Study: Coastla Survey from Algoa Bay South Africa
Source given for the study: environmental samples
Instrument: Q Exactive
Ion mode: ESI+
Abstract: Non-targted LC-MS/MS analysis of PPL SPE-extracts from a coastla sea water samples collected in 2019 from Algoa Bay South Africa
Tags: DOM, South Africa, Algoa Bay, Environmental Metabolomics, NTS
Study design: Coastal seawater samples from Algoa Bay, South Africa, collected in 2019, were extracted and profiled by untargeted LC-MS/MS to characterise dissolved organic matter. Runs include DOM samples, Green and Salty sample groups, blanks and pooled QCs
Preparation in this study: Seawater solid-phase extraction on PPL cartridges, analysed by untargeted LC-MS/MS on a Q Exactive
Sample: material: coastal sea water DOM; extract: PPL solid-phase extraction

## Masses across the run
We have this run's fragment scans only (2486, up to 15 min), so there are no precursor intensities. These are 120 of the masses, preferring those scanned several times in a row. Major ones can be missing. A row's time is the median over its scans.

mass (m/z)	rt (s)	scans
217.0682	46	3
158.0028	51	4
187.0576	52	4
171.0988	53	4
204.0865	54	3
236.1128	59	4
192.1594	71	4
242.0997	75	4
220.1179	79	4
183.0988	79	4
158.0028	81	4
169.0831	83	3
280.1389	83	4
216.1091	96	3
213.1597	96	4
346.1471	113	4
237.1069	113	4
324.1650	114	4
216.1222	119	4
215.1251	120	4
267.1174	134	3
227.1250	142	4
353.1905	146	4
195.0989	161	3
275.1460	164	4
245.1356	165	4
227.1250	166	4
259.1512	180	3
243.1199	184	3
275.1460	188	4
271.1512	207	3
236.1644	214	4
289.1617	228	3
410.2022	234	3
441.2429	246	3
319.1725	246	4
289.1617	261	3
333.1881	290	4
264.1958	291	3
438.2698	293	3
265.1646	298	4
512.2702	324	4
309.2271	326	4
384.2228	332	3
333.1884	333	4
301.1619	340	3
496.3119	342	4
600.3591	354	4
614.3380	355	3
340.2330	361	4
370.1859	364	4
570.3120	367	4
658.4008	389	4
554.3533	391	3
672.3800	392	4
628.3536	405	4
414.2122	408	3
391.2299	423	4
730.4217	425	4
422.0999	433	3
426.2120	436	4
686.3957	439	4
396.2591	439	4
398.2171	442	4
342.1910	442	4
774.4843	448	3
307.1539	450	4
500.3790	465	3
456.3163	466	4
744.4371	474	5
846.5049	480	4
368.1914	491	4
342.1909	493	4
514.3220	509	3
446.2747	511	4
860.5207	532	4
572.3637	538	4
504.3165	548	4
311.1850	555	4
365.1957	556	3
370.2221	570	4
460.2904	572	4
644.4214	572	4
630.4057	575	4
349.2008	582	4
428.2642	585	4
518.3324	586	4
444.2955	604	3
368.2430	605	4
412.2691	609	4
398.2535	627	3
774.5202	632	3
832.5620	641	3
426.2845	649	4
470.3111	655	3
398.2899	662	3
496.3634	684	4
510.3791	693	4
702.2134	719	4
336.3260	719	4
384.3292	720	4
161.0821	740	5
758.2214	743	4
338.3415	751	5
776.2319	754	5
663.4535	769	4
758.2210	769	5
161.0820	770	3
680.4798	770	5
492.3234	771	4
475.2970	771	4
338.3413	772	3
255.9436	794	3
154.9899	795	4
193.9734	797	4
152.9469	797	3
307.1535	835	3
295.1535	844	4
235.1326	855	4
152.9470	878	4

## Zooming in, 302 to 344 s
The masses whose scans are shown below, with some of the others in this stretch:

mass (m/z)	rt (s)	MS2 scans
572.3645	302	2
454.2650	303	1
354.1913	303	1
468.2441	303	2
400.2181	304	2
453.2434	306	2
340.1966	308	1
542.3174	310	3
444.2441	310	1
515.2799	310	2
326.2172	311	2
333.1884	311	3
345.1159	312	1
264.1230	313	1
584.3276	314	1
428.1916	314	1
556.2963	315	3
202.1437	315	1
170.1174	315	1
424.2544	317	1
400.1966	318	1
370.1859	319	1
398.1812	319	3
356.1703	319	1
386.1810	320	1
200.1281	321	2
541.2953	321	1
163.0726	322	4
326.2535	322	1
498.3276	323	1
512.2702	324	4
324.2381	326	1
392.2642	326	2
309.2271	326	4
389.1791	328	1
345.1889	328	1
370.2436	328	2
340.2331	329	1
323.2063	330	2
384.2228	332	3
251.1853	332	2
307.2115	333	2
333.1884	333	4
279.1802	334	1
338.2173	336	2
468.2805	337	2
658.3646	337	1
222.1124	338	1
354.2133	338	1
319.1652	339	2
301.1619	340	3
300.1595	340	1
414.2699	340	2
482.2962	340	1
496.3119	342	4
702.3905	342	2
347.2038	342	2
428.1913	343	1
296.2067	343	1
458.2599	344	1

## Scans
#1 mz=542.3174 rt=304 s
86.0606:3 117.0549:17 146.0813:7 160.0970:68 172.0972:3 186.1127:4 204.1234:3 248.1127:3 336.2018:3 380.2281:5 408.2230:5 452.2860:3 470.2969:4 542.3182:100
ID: Tentative composition C24H48NO12+.
Peak assignments:
  542.3182 = precursor
  470.2969 = C21H44NO10+
  408.2230 = C18H34NO9+
  380.2281 = C17H34NO8+
  336.2018 = C15H30NO7+
  248.1127 = C10H18NO6+
  204.1234 = C9H18NO4+
  186.1127 = C9H16NO3+
  172.0972 = C8H14NO3+
  160.0970 = C7H14NO3+
  146.0813 = C6H12NO3+
  117.0549 = C5H9O3+
  86.0606 = C4H8NO+

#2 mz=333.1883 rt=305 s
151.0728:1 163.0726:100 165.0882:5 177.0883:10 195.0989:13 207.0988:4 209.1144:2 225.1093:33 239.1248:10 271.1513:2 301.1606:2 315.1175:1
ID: C12H25N6O5+; most likely C12H24N6O5 as [M+H]+. No structure assigned.
Chance of each structure for C12H24N6O5 [M+H]+:
  COCN(COC)c1nc(NCO)nc(N(COC)COC)n1 0.47
  COCNc1nc(N(CO)COC)nc(N(COC)COC)n1 0.30
  other 0.23
Peak assignments:
  239.1248 = C9H15N6O2+
  207.0988 = C7H15N2O5+
  195.0989 = C6H15N2O5+

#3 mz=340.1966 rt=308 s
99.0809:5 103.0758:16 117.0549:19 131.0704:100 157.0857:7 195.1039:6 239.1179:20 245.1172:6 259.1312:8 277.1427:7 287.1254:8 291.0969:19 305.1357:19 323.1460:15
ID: C14H30NO8+; most likely C14H26O8 as [M+NH4]+. No structure assigned. This scan alone may not settle the call.
Chance of each structure for C14H26O8 [M+NH4]+:
  COC(=O)CCOCCOCCOCCOCCC(=O)OC 0.13
  CCOC(=O)COCCOCCOCCOCC(=O)OCC 0.10
  COC(=O)CCOCCOCCOCCOCCOC(C)=O 0.03
  other 0.74
Peak assignments:
  157.0857 = C8H13O3+
  131.0704 = C6H11O3+
  117.0549 = C5H9O3+
  103.0758 = C5H11O2+
  99.0809 = C6H11O+

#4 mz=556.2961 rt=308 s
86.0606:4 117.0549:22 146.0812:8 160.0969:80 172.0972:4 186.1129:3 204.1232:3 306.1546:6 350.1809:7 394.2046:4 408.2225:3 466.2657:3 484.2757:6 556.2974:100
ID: Ranked ion formulas (unconfirmed): C24H46NO13+ 0.83. Under C24H46NO13+: peaks explained: 484.2757 C21H42NO11+, 466.2657 C21H40NO10+, 350.1809 C15H28NO8+, 306.1546 C13H24NO7+, 204.1232 C9H18NO4+, 186.1129 C9H16NO3+, 172.0972 C8H14NO3+, 160.0969 C7H14NO3+, 117.0549 C5H9O3+.

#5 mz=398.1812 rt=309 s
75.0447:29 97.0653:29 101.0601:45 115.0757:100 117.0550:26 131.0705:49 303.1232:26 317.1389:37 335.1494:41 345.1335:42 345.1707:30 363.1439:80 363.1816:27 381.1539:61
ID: C19H28NO8+; most likely C19H24O8 as [M+NH4]+. No structure assigned.
Peak assignments:
  381.1539 = C19H25O8+
  363.1439 = C19H23O7+
  345.1335 = C19H21O6+
  335.1494 = C18H23O6+
  317.1389 = C18H21O5+
  303.1232 = C17H19O5+
  131.0705 = C6H11O3+
  117.0550 = C5H9O3+
  115.0757 = C6H11O2+
  101.0601 = C5H9O2+
  97.0653 = C6H9O+
  75.0447 = C3H7O2+

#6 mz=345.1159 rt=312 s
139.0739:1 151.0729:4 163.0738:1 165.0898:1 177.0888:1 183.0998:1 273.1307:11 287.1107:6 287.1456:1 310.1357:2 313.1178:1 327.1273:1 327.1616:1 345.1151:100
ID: Tentative composition C13H22NaO9+. This ion alone may not settle the call.
Peak assignments:
  345.1151 = precursor
  287.1107 = C11H20NaO7+
  273.1307 = C11H22NaO6+
  183.0998 = C8H16NaO3+
  177.0888 = C9H14NaO2+
  165.0898 = C8H14NaO2+
  163.0738 = C8H12NaO2+
  151.0729 = C7H12NaO2+
  139.0739 = C6H12NaO2+

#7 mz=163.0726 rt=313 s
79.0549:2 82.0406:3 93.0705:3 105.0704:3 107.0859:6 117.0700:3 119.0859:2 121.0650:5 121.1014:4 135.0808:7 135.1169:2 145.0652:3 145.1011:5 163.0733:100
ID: Small ions: 121.0650 C8H9O+, 107.0859 C8H11+, 93.0705 C7H9+.

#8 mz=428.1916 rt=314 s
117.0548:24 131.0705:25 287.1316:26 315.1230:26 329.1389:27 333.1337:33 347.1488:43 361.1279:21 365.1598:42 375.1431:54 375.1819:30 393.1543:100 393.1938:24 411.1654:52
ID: C20H30NO9+; most likely C20H26O9 as [M+NH4]+. No structure assigned.
Peak assignments:
  411.1654 = C20H27O9+
  393.1543 = C20H25O8+
  365.1598 = C19H25O7+
  361.1279 = C19H21O7+
  347.1488 = C19H23O6+
  333.1337 = C18H21O6+
  329.1389 = C19H21O5+
  315.1230 = C18H19O5+
  131.0705 = C6H11O3+
  117.0548 = C5H9O3+

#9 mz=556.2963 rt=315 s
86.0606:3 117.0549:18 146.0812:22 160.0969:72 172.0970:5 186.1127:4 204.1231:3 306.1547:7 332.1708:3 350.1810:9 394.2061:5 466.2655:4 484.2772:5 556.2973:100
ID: Ranked ion formulas (unconfirmed): C24H46NO13+ 0.87. Under C24H46NO13+: assigned product ions: 484.2772 C21H42NO11+, 466.2655 C21H40NO10+, 350.1810 C15H28NO8+, 332.1708 C15H26NO7+, 306.1547 C13H24NO7+, 204.1231 C9H18NO4+, 186.1127 C9H16NO3+, 172.0970 C8H14NO3+, 160.0969 C7H14NO3+, 117.0549 C5H9O3+.

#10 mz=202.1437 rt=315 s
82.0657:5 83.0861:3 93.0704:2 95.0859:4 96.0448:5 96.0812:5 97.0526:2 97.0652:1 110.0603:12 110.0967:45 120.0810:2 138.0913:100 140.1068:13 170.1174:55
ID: C10H20NO3+; most likely C10H19NO3 as [M+H]+. No structure assigned.
Peak assignments:
  170.1174 = C9H16NO2+
  140.1068 = C8H14NO+
  138.0913 = C8H12NO+
  110.0967 = C7H12N+
  110.0603 = C6H8NO+
  96.0812 = C6H10N+
  96.0448 = C5H6NO+
  95.0859 = C7H11+
  82.0657 = C5H8N+

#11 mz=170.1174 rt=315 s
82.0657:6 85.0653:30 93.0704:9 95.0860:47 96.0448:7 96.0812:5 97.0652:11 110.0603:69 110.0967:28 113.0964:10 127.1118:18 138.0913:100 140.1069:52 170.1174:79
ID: The ion is C9H16NO2+.
Peak assignments:
  170.1174 = precursor
  140.1069 = C8H14NO+
  138.0913 = C8H12NO+
  127.1118 = C8H15O+
  113.0964 = C7H13O+
  110.0967 = C7H12N+
  110.0603 = C6H8NO+
  97.0652 = C6H9O+
  96.0812 = C6H10N+
  96.0448 = C5H6NO+
  95.0860 = C7H11+
  93.0704 = C7H9+
  85.0653 = C5H9O+
  82.0657 = C5H8N+

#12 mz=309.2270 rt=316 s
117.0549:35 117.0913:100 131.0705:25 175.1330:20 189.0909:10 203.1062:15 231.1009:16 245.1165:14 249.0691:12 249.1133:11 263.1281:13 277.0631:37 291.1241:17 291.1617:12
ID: Tentative composition C15H33O6+.
Peak assignments:
  175.1330 = C9H19O3+
  131.0705 = C6H11O3+
  117.0913 = C6H13O2+
  117.0549 = C5H9O3+

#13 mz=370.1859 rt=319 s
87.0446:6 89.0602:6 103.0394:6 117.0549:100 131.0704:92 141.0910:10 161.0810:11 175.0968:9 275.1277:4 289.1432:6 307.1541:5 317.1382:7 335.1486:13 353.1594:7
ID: C18H28NO7+; most likely C18H24O7 as [M+NH4]+. No structure assigned.
Peak assignments:
  353.1594 = C18H25O7+
  335.1486 = C18H23O6+
  317.1382 = C18H21O5+
  307.1541 = C17H23O5+
  289.1432 = C17H21O4+
  275.1277 = C16H19O4+
  175.0968 = C8H15O4+
  161.0810 = C7H13O4+
  141.0910 = C8H13O2+
  131.0704 = C6H11O3+
  117.0549 = C5H9O3+
  103.0394 = C4H7O3+
  89.0602 = C4H9O2+
  87.0446 = C4H7O2+

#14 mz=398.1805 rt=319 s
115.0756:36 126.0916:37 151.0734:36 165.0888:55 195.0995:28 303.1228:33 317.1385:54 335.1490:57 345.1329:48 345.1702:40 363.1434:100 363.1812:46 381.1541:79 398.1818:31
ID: The ion is C19H28NO8+.
Peak assignments:
  398.1818 = precursor
  381.1541 = C19H25O8+
  363.1434 = C19H23O7+
  345.1329 = C19H21O6+
  335.1490 = C18H23O6+
  317.1385 = C18H21O5+
  303.1228 = C17H19O5+
  115.0756 = C6H11O2+

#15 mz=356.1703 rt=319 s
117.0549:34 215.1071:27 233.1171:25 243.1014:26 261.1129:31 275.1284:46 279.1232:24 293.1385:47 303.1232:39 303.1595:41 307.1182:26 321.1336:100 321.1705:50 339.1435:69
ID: C17H26NO7+; most likely C17H22O7 as [M+NH4]+. No structure assigned.
Peak assignments:
  339.1435 = C17H23O7+
  321.1336 = C17H21O6+
  307.1182 = C16H19O6+
  303.1232 = C17H19O5+
  293.1385 = C16H21O5+
  279.1232 = C15H19O5+
  275.1284 = C16H19O4+
  261.1129 = C15H17O4+
  243.1014 = C15H15O3+
  233.1171 = C14H17O3+
  215.1071 = C14H15O2+
  117.0549 = C5H9O3+

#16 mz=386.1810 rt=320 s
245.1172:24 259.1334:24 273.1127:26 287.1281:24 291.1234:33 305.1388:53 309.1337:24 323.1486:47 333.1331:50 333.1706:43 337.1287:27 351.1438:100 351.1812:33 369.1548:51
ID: C18H28NO8+; most likely C18H24O8 as [M+NH4]+. No structure assigned.
Peak assignments:
  369.1548 = C18H25O8+
  351.1438 = C18H23O7+
  337.1287 = C17H21O7+
  333.1331 = C18H21O6+
  323.1486 = C17H23O6+
  309.1337 = C16H21O6+
  305.1388 = C17H21O5+
  291.1234 = C16H19O5+
  287.1281 = C17H19O4+
  273.1127 = C16H17O4+
  259.1334 = C16H19O3+
  245.1172 = C15H17O3+

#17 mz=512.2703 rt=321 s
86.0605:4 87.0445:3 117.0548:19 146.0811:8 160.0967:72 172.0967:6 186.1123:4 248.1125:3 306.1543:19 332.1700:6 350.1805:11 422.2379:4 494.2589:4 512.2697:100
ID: Small ions: 172.0967 C8H14NO3+, 160.0967 C7H14NO3+, 146.0811 C6H12NO3+, 117.0548 C5H9O3+.

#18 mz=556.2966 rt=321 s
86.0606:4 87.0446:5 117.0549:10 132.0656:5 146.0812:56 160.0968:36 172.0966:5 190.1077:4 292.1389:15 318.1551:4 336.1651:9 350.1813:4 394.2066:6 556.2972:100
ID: Ranked ion formulas (unconfirmed): C24H46NO13+ 0.79. Under C24H46NO13+: fragment formulas: 350.1813 C15H28NO8+, 336.1651 C14H26NO8+, 318.1551 C14H24NO7+, 292.1389 C12H22NO7+, 190.1077 C8H16NO4+, 172.0966 C8H14NO3+, 160.0968 C7H14NO3+, 117.0549 C5H9O3+, 87.0446 C4H7O2+.

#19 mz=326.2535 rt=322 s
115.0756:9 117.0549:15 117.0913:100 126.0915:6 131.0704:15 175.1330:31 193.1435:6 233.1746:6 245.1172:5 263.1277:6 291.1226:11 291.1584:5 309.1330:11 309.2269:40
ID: C15H36NO6+; most likely C15H32O6 as [M+NH4]+. No structure assigned. Likely class: Organooxygen compounds.
Peak assignments:
  309.2269 = C15H33O6+
  233.1746 = C12H25O4+
  193.1435 = C9H21O4+
  175.1330 = C9H19O3+
  131.0704 = C6H11O3+
  117.0913 = C6H13O2+
  117.0549 = C5H9O3+
  115.0756 = C6H11O2+

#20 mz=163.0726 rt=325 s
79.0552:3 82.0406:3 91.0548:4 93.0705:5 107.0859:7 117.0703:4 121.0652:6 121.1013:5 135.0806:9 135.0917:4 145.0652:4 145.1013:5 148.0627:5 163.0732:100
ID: Tentative composition C6H7N6+. May be an in-source fragment.

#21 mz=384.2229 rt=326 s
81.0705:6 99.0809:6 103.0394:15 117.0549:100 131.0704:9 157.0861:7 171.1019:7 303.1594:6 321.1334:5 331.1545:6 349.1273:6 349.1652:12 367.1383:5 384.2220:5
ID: C16H34NO9+; most likely C16H30O9 as [M+NH4]+. No structure assigned.
Peak assignments:
  384.2220 = precursor
  171.1019 = C9H15O3+
  157.0861 = C8H13O3+
  131.0704 = C6H11O3+
  117.0549 = C5H9O3+
  103.0394 = C4H7O3+
  99.0809 = C6H11O+
  81.0705 = C6H9+

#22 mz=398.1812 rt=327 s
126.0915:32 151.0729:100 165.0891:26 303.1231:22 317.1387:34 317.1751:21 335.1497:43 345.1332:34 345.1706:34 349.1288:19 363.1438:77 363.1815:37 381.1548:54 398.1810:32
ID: The ion is C19H28NO8+.
Peak assignments:
  398.1810 = precursor
  381.1548 = C19H25O8+
  363.1438 = C19H23O7+
  349.1288 = C18H21O7+
  345.1332 = C19H21O6+
  335.1497 = C18H23O6+
  317.1387 = C18H21O5+
  303.1231 = C17H19O5+

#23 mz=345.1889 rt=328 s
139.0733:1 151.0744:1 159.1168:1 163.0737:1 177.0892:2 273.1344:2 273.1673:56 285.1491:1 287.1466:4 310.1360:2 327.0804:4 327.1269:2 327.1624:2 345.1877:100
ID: C15H30NaO7+; most likely C15H30O7 as [M+Na]+. No structure assigned.
Chance of each structure for C15H30O7 [M+Na]+:
  CCCCOCCOCCOCCOCCOCCC(=O)O 0.10
  CC(O)COC(C)COC(C)COC(C)COCCC(=O)O 0.10
  CC(O)COC(C)COC(C)COC(C)COC(C)C(=O)O (in silico) 0.07
  other 0.73
Peak assignments:
  345.1877 = precursor
  287.1466 = C12H24NaO6+
  273.1673 = C12H26NaO5+

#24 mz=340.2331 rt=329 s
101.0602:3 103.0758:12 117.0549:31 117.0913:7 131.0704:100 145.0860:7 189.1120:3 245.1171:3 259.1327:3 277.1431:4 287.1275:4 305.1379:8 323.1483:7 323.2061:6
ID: Elutes with scan 23, and the two masses fit one molecule, C15H30O7, as [M+Na]+ there and [M+NH4]+ here. The ion is then C15H34NO7+.
Peak assignments:
  323.2061 = C15H31O7+
  145.0860 = C7H13O3+
  131.0704 = C6H11O3+
  117.0913 = C6H13O2+
  117.0549 = C5H9O3+
  103.0758 = C5H11O2+

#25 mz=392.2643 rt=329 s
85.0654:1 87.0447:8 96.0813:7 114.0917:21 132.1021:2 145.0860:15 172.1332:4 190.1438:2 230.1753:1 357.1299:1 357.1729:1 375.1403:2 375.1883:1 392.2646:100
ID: Tentative composition C19H38NO7+. The call may need more than this one scan.
Peak assignments:
  392.2646 = precursor
  230.1753 = C12H24NO3+
  190.1438 = C9H20NO3+
  172.1332 = C9H18NO2+
  145.0860 = C7H13O3+
  87.0447 = C4H7O2+
  85.0654 = C5H9O+

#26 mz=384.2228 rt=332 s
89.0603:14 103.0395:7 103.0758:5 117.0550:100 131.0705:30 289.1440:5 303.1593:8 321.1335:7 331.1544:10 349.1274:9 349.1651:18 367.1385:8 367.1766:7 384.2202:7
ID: C16H34NO9+; most likely C16H30O9 as [M+NH4]+. No structure assigned.
Chance of each structure for C16H30O9 [M+NH4]+:
  CCOC(=O)COCCOCCOCCOCCOCC(=O)OCC 0.09
  COC(=O)CCOCCOCCOCCOCCOCCC(=O)OC 0.04
  other 0.87
Peak assignments:
  384.2202 = precursor
  131.0705 = C6H11O3+
  117.0550 = C5H9O3+
  103.0758 = C5H11O2+
  103.0395 = C4H7O3+
  89.0603 = C4H9O2+

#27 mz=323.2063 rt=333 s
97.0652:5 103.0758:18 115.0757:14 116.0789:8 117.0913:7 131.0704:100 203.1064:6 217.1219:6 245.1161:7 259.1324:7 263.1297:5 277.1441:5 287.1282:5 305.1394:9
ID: Appears at about the same time as scan 23, and the two masses fit one molecule, C15H30O7, as [M+Na]+ there and [M+H]+ here. So this ion is probably C15H31O7+.
Peak assignments:
  131.0704 = C6H11O3+
  117.0913 = C6H13O2+
  115.0757 = C6H11O2+
  103.0758 = C5H11O2+
  97.0652 = C6H9O+

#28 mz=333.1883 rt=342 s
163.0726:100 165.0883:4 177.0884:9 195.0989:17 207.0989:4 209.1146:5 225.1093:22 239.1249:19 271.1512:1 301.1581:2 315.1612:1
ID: C12H25N6O5+; most likely C12H24N6O5 as [M+H]+. No structure assigned.
Chance of each structure for C12H24N6O5 [M+H]+:
  COCN(COC)c1nc(NCO)nc(N(COC)COC)n1 0.47
  COCNc1nc(N(CO)COC)nc(N(COC)COC)n1 0.30
  other 0.23
Peak assignments:
  239.1249 = C9H15N6O2+
  177.0884 = C7H9N6+
  163.0726 = C6H7N6+

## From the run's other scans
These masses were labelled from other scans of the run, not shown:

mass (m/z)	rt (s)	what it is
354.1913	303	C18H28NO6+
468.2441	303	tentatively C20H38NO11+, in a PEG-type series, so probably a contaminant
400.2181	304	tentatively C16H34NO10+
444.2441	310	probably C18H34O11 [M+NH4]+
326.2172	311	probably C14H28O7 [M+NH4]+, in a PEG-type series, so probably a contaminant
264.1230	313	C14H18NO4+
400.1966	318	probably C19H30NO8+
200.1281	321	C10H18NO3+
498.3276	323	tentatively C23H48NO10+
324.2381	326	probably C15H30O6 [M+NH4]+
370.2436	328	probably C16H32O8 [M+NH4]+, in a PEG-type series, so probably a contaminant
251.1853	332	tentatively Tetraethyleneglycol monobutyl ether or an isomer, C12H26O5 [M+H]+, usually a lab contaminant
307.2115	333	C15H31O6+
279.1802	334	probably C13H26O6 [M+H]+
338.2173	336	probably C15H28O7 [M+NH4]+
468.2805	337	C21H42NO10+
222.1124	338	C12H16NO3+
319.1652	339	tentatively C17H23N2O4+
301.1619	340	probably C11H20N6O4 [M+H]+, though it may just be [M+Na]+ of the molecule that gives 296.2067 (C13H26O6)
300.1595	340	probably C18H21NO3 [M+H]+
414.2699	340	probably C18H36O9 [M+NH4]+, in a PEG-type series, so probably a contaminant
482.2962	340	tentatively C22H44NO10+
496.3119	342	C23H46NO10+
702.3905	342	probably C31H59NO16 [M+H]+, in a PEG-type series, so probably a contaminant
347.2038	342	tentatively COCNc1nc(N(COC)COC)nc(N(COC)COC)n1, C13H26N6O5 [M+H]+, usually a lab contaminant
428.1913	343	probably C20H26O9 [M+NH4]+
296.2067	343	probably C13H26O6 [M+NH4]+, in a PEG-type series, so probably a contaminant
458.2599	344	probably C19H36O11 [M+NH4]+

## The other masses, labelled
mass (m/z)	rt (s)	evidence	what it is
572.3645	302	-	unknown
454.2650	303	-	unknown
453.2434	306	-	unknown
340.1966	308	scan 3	probably C14H26O8 [M+NH4]+, in a PEG-type series, so probably a contaminant
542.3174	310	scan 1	tentatively C24H48NO12+
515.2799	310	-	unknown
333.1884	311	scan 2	probably C12H24N6O5 [M+H]+
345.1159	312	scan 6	tentatively C13H22NaO9+
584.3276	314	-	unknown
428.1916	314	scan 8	probably C20H26O9 [M+NH4]+
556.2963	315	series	likely a PEG-type polymer or detergent, one of a series with steps of C2H4O
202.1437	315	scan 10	probably C10H19NO3 [M+H]+
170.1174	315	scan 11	C9H16NO2+
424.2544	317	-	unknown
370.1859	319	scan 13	probably C18H24O7 [M+NH4]+
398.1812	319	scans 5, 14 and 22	probably C19H24O8 [M+NH4]+
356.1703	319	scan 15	probably C17H22O7 [M+NH4]+
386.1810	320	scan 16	probably C18H24O8 [M+NH4]+
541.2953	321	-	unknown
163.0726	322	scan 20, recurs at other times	tentatively C6H7N6+ (perhaps background, or a peak's tail)
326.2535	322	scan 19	probably C15H32O6 [M+NH4]+
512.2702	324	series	likely a PEG-type polymer or detergent, one of a series with steps of C2H4O
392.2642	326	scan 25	tentatively C19H38NO7+
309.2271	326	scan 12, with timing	probably [M+H]+ of the molecule that gives 326.2535 (C15H32O6)
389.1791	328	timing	probably [M+Na]+ of the molecule that gives 384.2228 (C16H30O9), in a PEG-type series, so probably a contaminant
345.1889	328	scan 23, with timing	probably [M+Na]+ of the molecule that gives 323.2063 (C15H30O7)
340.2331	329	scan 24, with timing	probably [M+NH4]+ of the molecule that gives 323.2063 (C15H30O7)
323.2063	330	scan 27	probably C15H30O7 [M+H]+
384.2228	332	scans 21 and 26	probably C16H30O9 [M+NH4]+, in a PEG-type series, so probably a contaminant
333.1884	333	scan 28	probably C12H24N6O5 [M+H]+
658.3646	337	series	likely a PEG-type polymer or detergent, one of a series with steps of C2H4O
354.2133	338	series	likely a PEG-type polymer or detergent, one of a series with steps of C2H4O

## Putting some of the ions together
- At 322 s, 2 masses probably come from one molecule, C15H32O6: 326.2535 [M+NH4]+ and 309.2271 [M+H]+.
- At 330 s, 3 masses probably come from one molecule, C15H30O7: 323.2063 [M+H]+, 345.1889 [M+Na]+ and 340.2331 [M+NH4]+.
- At 332 s, 2 masses probably come from one molecule, C16H30O9, in a PEG-type series, so probably a contaminant: 384.2228 [M+NH4]+ and 389.1791 [M+Na]+.